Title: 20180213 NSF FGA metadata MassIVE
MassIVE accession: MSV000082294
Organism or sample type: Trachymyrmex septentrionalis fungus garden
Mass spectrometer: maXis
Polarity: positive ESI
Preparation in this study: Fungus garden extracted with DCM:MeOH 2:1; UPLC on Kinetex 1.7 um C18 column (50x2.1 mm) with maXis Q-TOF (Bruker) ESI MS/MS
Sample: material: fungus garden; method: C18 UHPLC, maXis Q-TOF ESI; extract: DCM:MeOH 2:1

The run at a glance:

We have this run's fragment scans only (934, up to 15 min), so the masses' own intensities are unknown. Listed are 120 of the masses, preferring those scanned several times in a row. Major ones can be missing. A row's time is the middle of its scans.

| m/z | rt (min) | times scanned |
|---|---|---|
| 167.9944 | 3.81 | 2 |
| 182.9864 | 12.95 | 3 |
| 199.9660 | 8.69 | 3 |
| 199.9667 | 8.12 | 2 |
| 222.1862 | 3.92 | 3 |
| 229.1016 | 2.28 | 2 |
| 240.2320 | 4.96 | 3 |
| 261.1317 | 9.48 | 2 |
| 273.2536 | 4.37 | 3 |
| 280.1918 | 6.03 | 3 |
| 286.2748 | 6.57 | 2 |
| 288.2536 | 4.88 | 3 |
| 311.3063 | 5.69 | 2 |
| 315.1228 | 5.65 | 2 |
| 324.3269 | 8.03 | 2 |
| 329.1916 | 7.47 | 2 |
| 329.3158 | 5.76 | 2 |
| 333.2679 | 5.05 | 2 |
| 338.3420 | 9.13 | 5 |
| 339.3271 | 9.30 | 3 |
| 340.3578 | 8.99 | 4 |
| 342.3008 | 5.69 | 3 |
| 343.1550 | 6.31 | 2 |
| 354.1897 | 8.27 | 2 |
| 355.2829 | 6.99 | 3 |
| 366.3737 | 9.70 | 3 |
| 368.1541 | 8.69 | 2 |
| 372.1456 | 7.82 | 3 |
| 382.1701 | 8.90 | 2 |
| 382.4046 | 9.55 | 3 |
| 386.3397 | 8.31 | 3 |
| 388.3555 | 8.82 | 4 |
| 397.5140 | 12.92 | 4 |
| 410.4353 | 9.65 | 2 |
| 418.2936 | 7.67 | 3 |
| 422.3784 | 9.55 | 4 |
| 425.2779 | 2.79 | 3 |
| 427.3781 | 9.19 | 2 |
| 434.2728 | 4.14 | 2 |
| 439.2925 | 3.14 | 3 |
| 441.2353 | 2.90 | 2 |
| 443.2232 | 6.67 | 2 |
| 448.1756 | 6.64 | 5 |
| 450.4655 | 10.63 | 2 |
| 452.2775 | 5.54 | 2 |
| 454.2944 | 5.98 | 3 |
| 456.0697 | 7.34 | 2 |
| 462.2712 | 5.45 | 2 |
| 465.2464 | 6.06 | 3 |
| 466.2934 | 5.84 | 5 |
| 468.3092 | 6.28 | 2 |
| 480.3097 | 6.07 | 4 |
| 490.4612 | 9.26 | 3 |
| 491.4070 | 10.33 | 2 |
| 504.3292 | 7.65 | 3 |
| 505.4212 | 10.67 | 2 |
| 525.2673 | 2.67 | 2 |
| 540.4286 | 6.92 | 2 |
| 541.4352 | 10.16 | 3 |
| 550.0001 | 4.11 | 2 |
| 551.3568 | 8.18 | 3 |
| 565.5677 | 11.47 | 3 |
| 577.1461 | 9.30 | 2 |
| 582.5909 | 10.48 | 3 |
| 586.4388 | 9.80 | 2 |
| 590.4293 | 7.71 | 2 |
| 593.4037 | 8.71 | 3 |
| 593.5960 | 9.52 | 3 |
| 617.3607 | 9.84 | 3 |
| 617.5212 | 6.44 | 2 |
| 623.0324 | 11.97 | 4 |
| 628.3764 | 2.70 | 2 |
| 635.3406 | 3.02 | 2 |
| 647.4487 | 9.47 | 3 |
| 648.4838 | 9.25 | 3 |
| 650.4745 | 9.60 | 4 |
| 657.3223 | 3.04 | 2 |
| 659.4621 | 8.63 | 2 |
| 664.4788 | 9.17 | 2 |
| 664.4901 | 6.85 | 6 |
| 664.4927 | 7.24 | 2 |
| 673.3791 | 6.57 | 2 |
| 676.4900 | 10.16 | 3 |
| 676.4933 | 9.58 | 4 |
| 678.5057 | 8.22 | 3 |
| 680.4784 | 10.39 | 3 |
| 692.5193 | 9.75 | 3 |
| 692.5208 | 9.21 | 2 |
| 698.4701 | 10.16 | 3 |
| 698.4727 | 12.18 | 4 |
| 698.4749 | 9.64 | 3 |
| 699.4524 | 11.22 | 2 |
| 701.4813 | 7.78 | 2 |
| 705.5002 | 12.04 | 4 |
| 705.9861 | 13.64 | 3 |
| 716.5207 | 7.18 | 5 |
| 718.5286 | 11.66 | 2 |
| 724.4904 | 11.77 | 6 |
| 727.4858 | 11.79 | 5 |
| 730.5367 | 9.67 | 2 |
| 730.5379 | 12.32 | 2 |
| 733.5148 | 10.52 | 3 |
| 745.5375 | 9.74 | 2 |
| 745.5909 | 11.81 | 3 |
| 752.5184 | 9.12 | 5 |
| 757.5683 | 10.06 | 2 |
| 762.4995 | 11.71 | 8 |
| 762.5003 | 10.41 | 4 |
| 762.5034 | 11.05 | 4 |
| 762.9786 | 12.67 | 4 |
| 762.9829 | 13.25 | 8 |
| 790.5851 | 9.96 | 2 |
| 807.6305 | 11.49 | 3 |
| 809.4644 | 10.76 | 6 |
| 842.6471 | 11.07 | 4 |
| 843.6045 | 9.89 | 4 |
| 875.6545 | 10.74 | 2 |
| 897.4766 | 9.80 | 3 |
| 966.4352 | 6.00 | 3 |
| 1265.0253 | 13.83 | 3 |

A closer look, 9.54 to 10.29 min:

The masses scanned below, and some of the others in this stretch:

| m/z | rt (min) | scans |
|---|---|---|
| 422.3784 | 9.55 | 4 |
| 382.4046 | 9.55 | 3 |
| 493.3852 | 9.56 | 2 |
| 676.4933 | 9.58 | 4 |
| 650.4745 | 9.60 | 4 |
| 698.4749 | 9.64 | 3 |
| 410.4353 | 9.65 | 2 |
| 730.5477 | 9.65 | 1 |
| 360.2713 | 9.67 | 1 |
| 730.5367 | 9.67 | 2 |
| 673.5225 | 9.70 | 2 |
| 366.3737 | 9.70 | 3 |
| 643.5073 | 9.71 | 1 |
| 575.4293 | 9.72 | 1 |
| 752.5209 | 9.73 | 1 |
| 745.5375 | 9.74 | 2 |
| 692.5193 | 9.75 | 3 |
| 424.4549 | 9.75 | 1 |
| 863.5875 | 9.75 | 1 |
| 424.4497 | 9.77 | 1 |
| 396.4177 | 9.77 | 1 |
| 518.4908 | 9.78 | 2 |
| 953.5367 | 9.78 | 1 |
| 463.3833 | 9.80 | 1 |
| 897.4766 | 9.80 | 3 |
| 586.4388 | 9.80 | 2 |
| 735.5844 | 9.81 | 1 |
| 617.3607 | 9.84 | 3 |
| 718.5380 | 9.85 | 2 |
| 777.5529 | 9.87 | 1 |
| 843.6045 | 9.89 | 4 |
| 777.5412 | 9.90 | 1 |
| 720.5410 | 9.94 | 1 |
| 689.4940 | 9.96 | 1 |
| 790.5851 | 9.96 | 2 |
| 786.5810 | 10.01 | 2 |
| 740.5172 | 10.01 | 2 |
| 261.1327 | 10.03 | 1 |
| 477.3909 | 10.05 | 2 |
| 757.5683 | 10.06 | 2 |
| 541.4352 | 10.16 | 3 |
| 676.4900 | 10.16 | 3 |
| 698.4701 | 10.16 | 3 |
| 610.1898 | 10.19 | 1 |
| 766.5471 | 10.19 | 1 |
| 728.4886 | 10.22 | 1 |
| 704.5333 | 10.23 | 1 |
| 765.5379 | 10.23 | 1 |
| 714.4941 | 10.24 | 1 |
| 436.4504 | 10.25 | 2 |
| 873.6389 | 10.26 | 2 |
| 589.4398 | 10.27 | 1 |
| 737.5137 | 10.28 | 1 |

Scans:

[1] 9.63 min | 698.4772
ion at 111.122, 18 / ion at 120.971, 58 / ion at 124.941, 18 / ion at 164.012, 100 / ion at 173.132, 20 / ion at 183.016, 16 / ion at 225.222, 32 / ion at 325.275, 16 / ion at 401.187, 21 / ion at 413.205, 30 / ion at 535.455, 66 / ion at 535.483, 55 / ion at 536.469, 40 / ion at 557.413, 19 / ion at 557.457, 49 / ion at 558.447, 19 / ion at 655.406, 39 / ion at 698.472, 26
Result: Probably PE 31:1, C36H70NO8P, as [M+Na]+. This scan alone may not settle the call.
Assigned peaks: 173.132 = C13H17+ | 225.222 = C15H29O+ | 325.275 = C20H37O3+ | 413.205 = C19H35NaO6P+ | 535.483 = C31H68O4P+ | 536.469 = C33H62NO4+ | 698.472 = precursor

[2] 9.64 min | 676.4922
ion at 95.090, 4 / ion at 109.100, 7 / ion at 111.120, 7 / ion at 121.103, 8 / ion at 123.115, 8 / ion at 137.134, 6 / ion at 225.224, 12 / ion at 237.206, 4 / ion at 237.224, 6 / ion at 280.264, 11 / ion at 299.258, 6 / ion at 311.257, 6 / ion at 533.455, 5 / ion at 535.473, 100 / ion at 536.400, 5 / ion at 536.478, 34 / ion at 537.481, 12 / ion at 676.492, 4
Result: Comes out with scan 1, and the two masses fit one molecule, C36H70NO8P, as [M+Na]+ there and [M+H]+ here. phosphatidylethanolamine; PE 31:1; C36H70NO8P; [M+H]+. Only the total of carbons and double bonds is known.
Assigned peaks: 109.100 = C8H13+ | 280.264 = C18H34NO+ | 299.258 = C18H35O3+ | 311.257 = C19H35O3+ | 533.455 = C34H61O4+ | 535.473 = C34H63O4+ | 676.492 = precursor

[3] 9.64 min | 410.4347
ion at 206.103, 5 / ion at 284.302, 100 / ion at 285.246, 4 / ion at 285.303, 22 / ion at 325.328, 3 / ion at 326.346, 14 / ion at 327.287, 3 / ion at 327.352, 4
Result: Composition C27H56NO+; not identified further. This scan alone may not settle the call. Some main peaks are unassigned, so the spectrum may be mixed.

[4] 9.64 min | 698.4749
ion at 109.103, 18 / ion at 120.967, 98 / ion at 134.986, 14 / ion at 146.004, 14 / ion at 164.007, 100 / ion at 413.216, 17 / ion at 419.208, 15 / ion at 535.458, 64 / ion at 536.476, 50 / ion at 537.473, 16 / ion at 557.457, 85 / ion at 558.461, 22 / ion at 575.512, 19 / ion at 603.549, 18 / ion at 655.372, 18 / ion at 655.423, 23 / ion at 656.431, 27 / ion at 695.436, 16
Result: Probably PE 31:1, C36H70NO8P, as [M+Na]+. This scan alone may not settle the call.
Assigned peaks: 164.007 = C2H8NNaO4P+

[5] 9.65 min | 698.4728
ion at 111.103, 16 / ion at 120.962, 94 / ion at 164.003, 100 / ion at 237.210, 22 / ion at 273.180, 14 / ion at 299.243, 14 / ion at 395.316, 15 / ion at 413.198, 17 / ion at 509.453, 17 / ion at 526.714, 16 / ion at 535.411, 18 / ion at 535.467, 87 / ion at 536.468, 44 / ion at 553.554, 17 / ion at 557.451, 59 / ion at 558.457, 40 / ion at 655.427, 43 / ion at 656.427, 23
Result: Likely formula C36H70NO8P ([M+Na]+, ion C36H70NNaO8P+). Likely class: Glycerophospholipids.
Assigned peaks: 273.180 = C16H26NaO2+ | 395.316 = C24H43O4+ | 557.451 = C34H62NaO4+ | 558.457 = C30H66NNaO4P+ | 655.427 = C34H65NaO8P+ (C2H5N lost) | 656.427 = C33H64NNaO8P+ (C3H6 lost)

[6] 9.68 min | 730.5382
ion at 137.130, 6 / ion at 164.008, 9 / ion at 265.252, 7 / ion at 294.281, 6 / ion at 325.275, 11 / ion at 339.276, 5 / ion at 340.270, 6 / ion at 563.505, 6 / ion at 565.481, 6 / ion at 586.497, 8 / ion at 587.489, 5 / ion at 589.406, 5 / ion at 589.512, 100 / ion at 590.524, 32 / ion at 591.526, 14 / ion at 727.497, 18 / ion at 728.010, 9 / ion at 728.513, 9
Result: PE 35:2, C40H76NO8P, [M+H]+; phosphatidylethanolamine by its class-specific fragments.
Assigned peaks: 265.252 = C18H33O+ | 294.281 = C19H36NO+ | 325.275 = C20H37O3+ | 565.481 = C35H65O5+ | 586.497 = C34H69NO4P+ | 590.524 = C34H73NO4P+

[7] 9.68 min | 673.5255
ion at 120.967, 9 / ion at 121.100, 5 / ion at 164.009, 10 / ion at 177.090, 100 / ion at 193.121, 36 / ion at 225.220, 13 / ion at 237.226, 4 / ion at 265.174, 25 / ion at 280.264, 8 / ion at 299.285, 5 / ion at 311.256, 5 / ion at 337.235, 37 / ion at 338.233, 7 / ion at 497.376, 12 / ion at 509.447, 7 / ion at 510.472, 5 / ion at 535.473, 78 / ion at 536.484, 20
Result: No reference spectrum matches. Formula candidates: C37H74N2O6P+, score 0.17.

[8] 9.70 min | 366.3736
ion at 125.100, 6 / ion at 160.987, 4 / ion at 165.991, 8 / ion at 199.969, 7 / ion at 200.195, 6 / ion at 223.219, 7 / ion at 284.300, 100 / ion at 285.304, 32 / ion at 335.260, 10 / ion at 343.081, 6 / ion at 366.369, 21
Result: Composition C24H48NO+; not identified further. This scan alone may not settle the call. Some main peaks are unassigned, so the spectrum may be mixed.

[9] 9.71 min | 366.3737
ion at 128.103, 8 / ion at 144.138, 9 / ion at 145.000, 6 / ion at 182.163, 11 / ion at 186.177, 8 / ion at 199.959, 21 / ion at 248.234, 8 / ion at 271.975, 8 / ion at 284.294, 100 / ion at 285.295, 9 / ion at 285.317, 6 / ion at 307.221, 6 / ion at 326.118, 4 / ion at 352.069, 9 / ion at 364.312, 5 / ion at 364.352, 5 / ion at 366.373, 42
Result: Tentative composition C24H48NO+.
Assigned peaks: 144.138 = C8H18NO+ | 284.294 = C18H38NO+ (C6H10 lost) | 285.317 = C19H41O+ (C5H7N lost) | 366.373 = precursor

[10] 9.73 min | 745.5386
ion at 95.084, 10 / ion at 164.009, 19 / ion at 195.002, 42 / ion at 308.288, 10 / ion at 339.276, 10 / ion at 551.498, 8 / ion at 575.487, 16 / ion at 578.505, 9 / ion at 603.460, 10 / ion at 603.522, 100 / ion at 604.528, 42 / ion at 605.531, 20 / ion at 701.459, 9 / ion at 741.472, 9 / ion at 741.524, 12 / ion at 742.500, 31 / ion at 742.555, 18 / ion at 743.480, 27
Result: Tentative composition C41H78O9P+. This scan alone may not settle the call.

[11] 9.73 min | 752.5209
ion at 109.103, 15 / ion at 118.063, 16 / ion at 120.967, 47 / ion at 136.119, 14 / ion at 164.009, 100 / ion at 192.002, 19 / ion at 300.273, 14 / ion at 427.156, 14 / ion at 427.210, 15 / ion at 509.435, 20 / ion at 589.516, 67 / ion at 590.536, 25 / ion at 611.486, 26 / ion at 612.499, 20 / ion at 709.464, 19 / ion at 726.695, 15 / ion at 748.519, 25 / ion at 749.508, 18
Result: Elutes with scan 6, and the two masses fit one molecule, C40H76NO8P, as [M+H]+ there and [M+Na]+ here. So this ion is probably C40H76NNaO8P+.
Assigned peaks: 118.063 = C6H9NNa+ | 192.002 = C3H8NNaO5P+

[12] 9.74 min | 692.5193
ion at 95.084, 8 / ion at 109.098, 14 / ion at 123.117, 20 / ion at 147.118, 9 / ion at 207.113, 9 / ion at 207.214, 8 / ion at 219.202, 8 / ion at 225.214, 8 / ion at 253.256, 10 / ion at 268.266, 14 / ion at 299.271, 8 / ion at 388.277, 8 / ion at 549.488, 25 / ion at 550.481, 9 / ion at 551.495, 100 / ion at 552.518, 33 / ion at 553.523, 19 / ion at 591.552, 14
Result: Tentative composition C37H75NO8P+. Likely class: Glycerophospholipids.
Assigned peaks: 95.084 = C7H11+ | 123.117 = C9H15+ | 207.113 = C9H20O3P+ | 299.271 = C22H35+ | 549.488 = C35H65O4+ | 550.481 = C34H64NO4+ | 553.523 = C35H69O4+

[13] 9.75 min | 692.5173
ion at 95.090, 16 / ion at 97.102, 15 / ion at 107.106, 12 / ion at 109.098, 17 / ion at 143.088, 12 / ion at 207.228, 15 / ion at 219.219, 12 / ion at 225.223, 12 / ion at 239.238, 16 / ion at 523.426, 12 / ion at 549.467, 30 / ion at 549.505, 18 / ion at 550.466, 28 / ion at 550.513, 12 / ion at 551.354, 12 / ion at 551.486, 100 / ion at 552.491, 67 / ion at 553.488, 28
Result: Tentative composition C37H75NO8P+. This scan alone may not settle the call.
Assigned peaks: 97.102 = C7H13+ | 239.238 = C16H31O+

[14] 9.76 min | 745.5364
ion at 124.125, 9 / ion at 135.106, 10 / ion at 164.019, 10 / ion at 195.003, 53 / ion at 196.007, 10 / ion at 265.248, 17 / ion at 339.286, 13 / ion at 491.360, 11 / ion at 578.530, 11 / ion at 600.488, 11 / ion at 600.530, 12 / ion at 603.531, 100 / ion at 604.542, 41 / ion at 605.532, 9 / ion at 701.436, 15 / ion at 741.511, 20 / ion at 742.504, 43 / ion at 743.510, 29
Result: Likely formula C41H77O9P ([M+H]+, ion C41H78O9P+). Likely class: Glycerophospholipids.
Assigned peaks: 195.003 = C5H8O6P+ | 339.286 = C21H39O3+ | 603.531 = C39H71O4+
Structure candidates for C41H77O9P [M+H]+, most likely first: CCCCCCCCC=CCCCCCCCC(=O)OCC(COP(=O)(O)OCCO)OC(=O)CCCCCCCC=CCCCCCCCC: 0.38 | CCCCCCCCC=CCCCCCCCC(=O)OCC(COP(=O)(O)C(O)CO)OC(=O)CCCCCCCC=CCCCCCCCC: 0.30 | none of these: 0.32

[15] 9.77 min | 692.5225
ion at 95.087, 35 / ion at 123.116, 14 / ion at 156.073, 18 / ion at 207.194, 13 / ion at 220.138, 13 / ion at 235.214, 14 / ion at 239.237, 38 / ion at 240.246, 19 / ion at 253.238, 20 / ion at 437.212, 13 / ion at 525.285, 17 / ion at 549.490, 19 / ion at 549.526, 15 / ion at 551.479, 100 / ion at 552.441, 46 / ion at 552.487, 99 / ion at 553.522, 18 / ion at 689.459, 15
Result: Tentative composition C37H75NO8P+.
Assigned peaks: 123.116 = C9H15+ | 239.237 = C16H31O+ | 549.490 = C35H65O4+ | 549.526 = C36H69O3+ | 551.479 = C31H68O5P+ | 552.441 = C29H63NO6P+ | 553.522 = C35H69O4+

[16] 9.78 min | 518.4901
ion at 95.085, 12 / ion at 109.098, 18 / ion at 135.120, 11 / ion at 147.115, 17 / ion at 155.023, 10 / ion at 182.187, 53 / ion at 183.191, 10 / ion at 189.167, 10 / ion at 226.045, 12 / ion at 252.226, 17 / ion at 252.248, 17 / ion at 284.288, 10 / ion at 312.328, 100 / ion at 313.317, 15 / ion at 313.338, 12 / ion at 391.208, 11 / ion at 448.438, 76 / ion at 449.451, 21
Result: Tentative composition C34H64NO2+. This scan alone may not settle the call. Some main peaks are unassigned, so the spectrum may be mixed.

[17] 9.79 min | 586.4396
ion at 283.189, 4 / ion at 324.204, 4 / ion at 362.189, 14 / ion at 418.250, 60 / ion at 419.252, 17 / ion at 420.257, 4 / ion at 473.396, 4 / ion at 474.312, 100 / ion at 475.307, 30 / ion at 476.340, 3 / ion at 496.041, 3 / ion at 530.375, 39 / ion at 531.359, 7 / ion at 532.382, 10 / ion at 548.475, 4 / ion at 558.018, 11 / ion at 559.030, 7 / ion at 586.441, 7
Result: Likely formula C36H60NO3P ([M+H]+, ion C36H61NO3P+). This scan alone may not settle the call.
Assigned peaks: 362.189 = C20H29NO3P+ | 418.250 = C24H37NO3P+ | 474.312 = C28H45NO3P+ | 530.375 = C32H53NO3P+ (C4H8 lost) | 586.441 = precursor
Structure candidates for C36H60NO3P [M+H]+, most likely first: CCCCN(CCCC)P(=O)(Oc1ccc(C(C)(C)C)cc1C(C)(C)C)Oc1ccc(C(C)(C)C)cc1C(C)(C)C (in silico): 0.09 | CC(C)(C)c1cc(C(C)(C)C)c(OP(N)(=O)Oc2c(C(C)(C)C)cc(C(C)(C)C)cc2C(C)(C)C)c(C(C)(C)C)c1 (in silico): 0.03 | none of these: 0.88

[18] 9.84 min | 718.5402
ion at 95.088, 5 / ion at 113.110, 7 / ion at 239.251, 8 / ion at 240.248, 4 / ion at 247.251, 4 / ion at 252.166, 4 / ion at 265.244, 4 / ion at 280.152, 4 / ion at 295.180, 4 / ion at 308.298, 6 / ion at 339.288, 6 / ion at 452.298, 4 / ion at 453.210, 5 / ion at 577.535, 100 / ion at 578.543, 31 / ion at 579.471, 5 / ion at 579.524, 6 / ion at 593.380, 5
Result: Composition C39H77NO8P+; not identified further. This scan alone may not settle the call.
Assigned peaks: 280.152 = C15H22NO4+ | 339.288 = C21H39O3+ | 579.471 = C32H68O6P+

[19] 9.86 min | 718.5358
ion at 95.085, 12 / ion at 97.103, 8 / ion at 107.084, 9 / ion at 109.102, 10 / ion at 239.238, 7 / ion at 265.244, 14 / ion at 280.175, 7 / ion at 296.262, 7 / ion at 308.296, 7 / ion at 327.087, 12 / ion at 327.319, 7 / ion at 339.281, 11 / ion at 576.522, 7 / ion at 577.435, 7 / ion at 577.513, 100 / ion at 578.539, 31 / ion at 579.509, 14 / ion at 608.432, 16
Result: PE 34:1, C39H76NO8P, [M+H]+; phosphatidylethanolamine by its class-specific fragments. Sum composition; the individual chains are not resolved.
Assigned peaks: 95.085 = C7H11+ | 109.102 = C8H13+ | 239.238 = C16H31O+ | 308.296 = C20H38NO+ | 579.509 = C33H72O5P+ | 608.432 = C31H63NO8P+

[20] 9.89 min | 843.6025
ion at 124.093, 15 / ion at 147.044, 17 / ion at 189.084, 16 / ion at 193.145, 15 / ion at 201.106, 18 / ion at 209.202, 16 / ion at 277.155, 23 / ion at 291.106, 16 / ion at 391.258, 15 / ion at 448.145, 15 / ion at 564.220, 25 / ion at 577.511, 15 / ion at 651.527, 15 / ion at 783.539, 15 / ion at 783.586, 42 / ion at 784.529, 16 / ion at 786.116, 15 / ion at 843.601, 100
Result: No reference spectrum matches. No formula scored well. Precursor loses C3H9N to 784.529, C2H4O2 to 783.586.

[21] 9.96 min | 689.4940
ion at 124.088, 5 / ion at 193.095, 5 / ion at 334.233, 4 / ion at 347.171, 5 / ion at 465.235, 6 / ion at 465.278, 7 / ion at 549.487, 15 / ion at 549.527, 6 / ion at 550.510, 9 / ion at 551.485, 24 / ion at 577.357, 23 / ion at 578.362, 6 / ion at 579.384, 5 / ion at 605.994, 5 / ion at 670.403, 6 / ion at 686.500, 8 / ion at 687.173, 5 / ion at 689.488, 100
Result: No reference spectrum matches. No formula scored well.

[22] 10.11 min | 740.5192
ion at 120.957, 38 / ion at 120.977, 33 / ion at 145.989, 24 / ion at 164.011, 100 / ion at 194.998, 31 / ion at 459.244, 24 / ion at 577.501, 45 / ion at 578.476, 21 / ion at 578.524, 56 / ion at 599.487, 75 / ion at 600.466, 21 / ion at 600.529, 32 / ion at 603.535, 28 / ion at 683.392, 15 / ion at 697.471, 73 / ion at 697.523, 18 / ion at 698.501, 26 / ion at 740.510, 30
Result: A weak lead: PE 34:1, C39H76NO8P, [M+Na]+.
Assigned peaks: 459.244 = C21H41NaO7P+ | 600.529 = C37H71NNaO3+ | 697.471 = C37H71NaO8P+ (C2H5N lost) | 740.510 = precursor

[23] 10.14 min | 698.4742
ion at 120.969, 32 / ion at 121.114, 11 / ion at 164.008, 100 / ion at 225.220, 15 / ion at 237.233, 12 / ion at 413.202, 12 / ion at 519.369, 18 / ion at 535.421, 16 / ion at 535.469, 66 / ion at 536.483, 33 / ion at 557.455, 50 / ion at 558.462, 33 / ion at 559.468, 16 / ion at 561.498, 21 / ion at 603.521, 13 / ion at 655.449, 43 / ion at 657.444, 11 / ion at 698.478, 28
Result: A weak lead: PE 31:1, C36H70NO8P, [M+Na]+.
Assigned peaks: 120.969 = C2H2O4P+ | 164.008 = C2H8NNaO4P+ | 225.220 = C15H29O+ | 557.455 = C34H62NaO4+ | 561.498 = C33H70O4P+ | 698.478 = precursor

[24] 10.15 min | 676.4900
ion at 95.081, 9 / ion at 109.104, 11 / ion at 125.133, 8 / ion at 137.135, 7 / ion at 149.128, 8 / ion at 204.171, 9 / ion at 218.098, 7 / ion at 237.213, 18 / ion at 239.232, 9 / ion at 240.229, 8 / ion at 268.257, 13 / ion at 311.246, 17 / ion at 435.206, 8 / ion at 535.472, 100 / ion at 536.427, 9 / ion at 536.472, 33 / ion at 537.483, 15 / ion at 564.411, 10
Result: Comes out with scan 23, and the two masses fit one molecule, C36H70NO8P, as [M+Na]+ there and [M+H]+ here. PE 31:1, C36H70NO8P, [M+H]+; phosphatidylethanolamine by its class-specific fragments. Only the total of carbons and double bonds is known.
Assigned peaks: 125.133 = C9H17+ | 218.098 = C16H12N+ | 535.472 = C34H63O4+

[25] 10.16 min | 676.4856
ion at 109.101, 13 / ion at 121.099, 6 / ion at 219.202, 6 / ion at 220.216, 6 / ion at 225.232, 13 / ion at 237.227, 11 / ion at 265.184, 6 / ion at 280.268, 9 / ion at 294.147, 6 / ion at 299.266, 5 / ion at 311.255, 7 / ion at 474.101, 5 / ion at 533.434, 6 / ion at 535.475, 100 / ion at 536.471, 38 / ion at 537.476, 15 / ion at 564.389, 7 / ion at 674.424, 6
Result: Comes out with scan 23, and together they fit one molecule, C36H70NO8P, as [M+Na]+ there and [M+H]+ here. So this ion is probably C36H71NO8P+.
Assigned peaks: 109.101 = C8H13+ | 533.434 = C30H62O5P+ | 535.475 = C34H63O4+

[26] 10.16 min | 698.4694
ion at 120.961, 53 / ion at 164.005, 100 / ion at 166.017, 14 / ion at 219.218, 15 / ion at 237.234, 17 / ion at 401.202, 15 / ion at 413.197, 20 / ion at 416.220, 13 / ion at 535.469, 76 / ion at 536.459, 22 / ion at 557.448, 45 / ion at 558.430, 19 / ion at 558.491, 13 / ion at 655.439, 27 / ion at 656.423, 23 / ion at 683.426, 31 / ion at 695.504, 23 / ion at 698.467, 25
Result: Appears at about the same time as scan 24, and the two masses fit one molecule, C36H70NO8P, as [M+H]+ there and [M+Na]+ here. The ion is then C36H70NNaO8P+.

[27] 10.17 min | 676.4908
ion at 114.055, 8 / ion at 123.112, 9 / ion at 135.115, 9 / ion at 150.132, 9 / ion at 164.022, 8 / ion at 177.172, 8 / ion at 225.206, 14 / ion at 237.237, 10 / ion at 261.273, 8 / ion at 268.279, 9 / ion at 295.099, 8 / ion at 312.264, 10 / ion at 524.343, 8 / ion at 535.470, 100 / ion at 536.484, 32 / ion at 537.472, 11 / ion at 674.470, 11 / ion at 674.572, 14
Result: Elutes with scan 23, and together they fit one molecule, C36H70NO8P, as [M+Na]+ there and [M+H]+ here. [M+H]+ of PE 31:1, C36H70NO8P (rule-based lipid annotation). Sum composition; the individual chains are not resolved.
Assigned peaks: 114.055 = C5H8NO2+ | 535.470 = C34H63O4+

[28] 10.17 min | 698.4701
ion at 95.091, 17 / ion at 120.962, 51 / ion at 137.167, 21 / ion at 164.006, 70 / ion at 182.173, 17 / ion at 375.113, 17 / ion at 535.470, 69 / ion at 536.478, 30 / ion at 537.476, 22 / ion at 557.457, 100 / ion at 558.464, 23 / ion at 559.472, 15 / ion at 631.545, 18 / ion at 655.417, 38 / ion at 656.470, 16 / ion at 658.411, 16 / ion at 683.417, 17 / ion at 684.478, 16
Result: Comes out with scan 24, and the two masses fit one molecule, C36H70NO8P, as [M+H]+ there and [M+Na]+ here. So this ion is probably C36H70NNaO8P+.

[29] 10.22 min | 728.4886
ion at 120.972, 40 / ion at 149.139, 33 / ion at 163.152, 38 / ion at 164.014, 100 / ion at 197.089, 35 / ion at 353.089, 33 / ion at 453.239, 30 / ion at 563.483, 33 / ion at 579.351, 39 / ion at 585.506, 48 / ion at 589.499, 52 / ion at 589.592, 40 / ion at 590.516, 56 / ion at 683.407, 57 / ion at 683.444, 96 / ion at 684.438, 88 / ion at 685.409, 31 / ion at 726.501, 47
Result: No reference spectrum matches. No formula scored well. Low-mass fragments fit 149.139 C5H17N4O+.

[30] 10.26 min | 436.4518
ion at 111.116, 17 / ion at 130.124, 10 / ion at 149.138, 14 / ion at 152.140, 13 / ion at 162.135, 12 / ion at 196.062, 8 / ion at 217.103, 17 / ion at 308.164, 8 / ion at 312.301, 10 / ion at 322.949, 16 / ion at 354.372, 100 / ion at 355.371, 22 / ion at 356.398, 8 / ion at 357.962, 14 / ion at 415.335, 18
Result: Composition C29H58NO+; not identified further. This scan alone may not settle the call.

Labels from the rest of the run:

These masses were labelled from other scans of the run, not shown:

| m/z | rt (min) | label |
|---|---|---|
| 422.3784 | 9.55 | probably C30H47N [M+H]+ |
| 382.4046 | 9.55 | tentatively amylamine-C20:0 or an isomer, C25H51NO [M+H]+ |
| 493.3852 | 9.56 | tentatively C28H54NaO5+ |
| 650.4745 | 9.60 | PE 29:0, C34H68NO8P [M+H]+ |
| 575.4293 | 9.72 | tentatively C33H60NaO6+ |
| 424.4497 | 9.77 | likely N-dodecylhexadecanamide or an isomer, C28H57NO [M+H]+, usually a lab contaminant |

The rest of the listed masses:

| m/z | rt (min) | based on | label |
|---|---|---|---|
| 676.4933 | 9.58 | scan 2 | PE 31:1, C36H70NO8P [M+H]+ |
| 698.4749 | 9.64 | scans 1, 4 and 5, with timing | probably [M+Na]+ of the molecule that gives 676.4933 (PE 31:1) |
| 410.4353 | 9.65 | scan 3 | probably C27H56NO+ (the spectrum may be mixed) |
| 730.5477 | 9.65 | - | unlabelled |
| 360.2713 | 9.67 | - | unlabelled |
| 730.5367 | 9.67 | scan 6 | PE 35:2, C40H76NO8P [M+H]+ |
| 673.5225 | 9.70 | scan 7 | unlabelled |
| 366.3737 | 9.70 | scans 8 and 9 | probably C24H48NO+ (the spectrum may be mixed) |
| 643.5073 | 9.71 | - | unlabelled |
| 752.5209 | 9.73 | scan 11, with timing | probably [M+Na]+ of the molecule that gives 730.5367 (PE 35:2) |
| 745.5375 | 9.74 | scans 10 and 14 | probably C41H77O9P [M+H]+ |
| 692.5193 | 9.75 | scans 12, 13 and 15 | tentatively C37H75NO8P+ |
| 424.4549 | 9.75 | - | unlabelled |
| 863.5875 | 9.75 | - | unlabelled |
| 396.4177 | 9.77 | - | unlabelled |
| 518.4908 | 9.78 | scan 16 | tentatively C34H64NO2+ (the spectrum may be mixed) |
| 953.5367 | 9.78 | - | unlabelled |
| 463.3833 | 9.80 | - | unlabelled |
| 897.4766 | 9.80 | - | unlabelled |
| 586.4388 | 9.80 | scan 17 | probably C36H60NO3P [M+H]+ |
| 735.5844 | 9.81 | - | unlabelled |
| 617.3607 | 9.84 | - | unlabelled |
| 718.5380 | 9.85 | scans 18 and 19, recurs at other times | PE 34:1, C39H76NO8P [M+H]+ (perhaps background, or a peak's tail) |
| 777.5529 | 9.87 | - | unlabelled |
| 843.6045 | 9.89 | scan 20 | unlabelled |
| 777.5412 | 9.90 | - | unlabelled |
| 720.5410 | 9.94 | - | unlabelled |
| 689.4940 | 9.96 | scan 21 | unlabelled |
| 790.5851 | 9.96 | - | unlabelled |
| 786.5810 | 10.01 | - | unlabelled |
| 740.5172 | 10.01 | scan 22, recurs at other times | tentatively PE 34:1, C39H76NO8P [M+Na]+ (perhaps background, or a peak's tail) |
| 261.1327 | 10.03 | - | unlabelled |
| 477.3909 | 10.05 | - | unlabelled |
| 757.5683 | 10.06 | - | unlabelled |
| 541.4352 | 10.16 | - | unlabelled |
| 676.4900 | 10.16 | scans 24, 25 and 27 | PE 31:1, C36H70NO8P [M+H]+ |
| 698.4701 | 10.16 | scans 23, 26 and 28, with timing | probably [M+Na]+ of the molecule that gives 676.4900 (PE 31:1) |
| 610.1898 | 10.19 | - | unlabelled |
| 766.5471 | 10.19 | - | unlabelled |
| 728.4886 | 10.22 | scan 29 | unlabelled |
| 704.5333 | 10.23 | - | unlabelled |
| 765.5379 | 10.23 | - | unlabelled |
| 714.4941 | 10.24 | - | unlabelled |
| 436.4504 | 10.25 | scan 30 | probably C29H58NO+ |
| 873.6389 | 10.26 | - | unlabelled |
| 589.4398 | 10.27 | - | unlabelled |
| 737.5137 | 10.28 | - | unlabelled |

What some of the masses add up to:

- At 9.58 min, 2 masses probably come from one molecule, PE 31:1 (C36H70NO8P): 676.4933 [M+H]+ and 698.4749 [M+Na]+.
- At 9.67 min, 2 masses probably come from one molecule, PE 35:2 (C40H76NO8P): 730.5367 [M+H]+ and 752.5209 [M+Na]+.
- At 10.16 min, 2 masses probably come from one molecule, PE 31:1 (C36H70NO8P): 676.4900 [M+H]+ and 698.4701 [M+Na]+.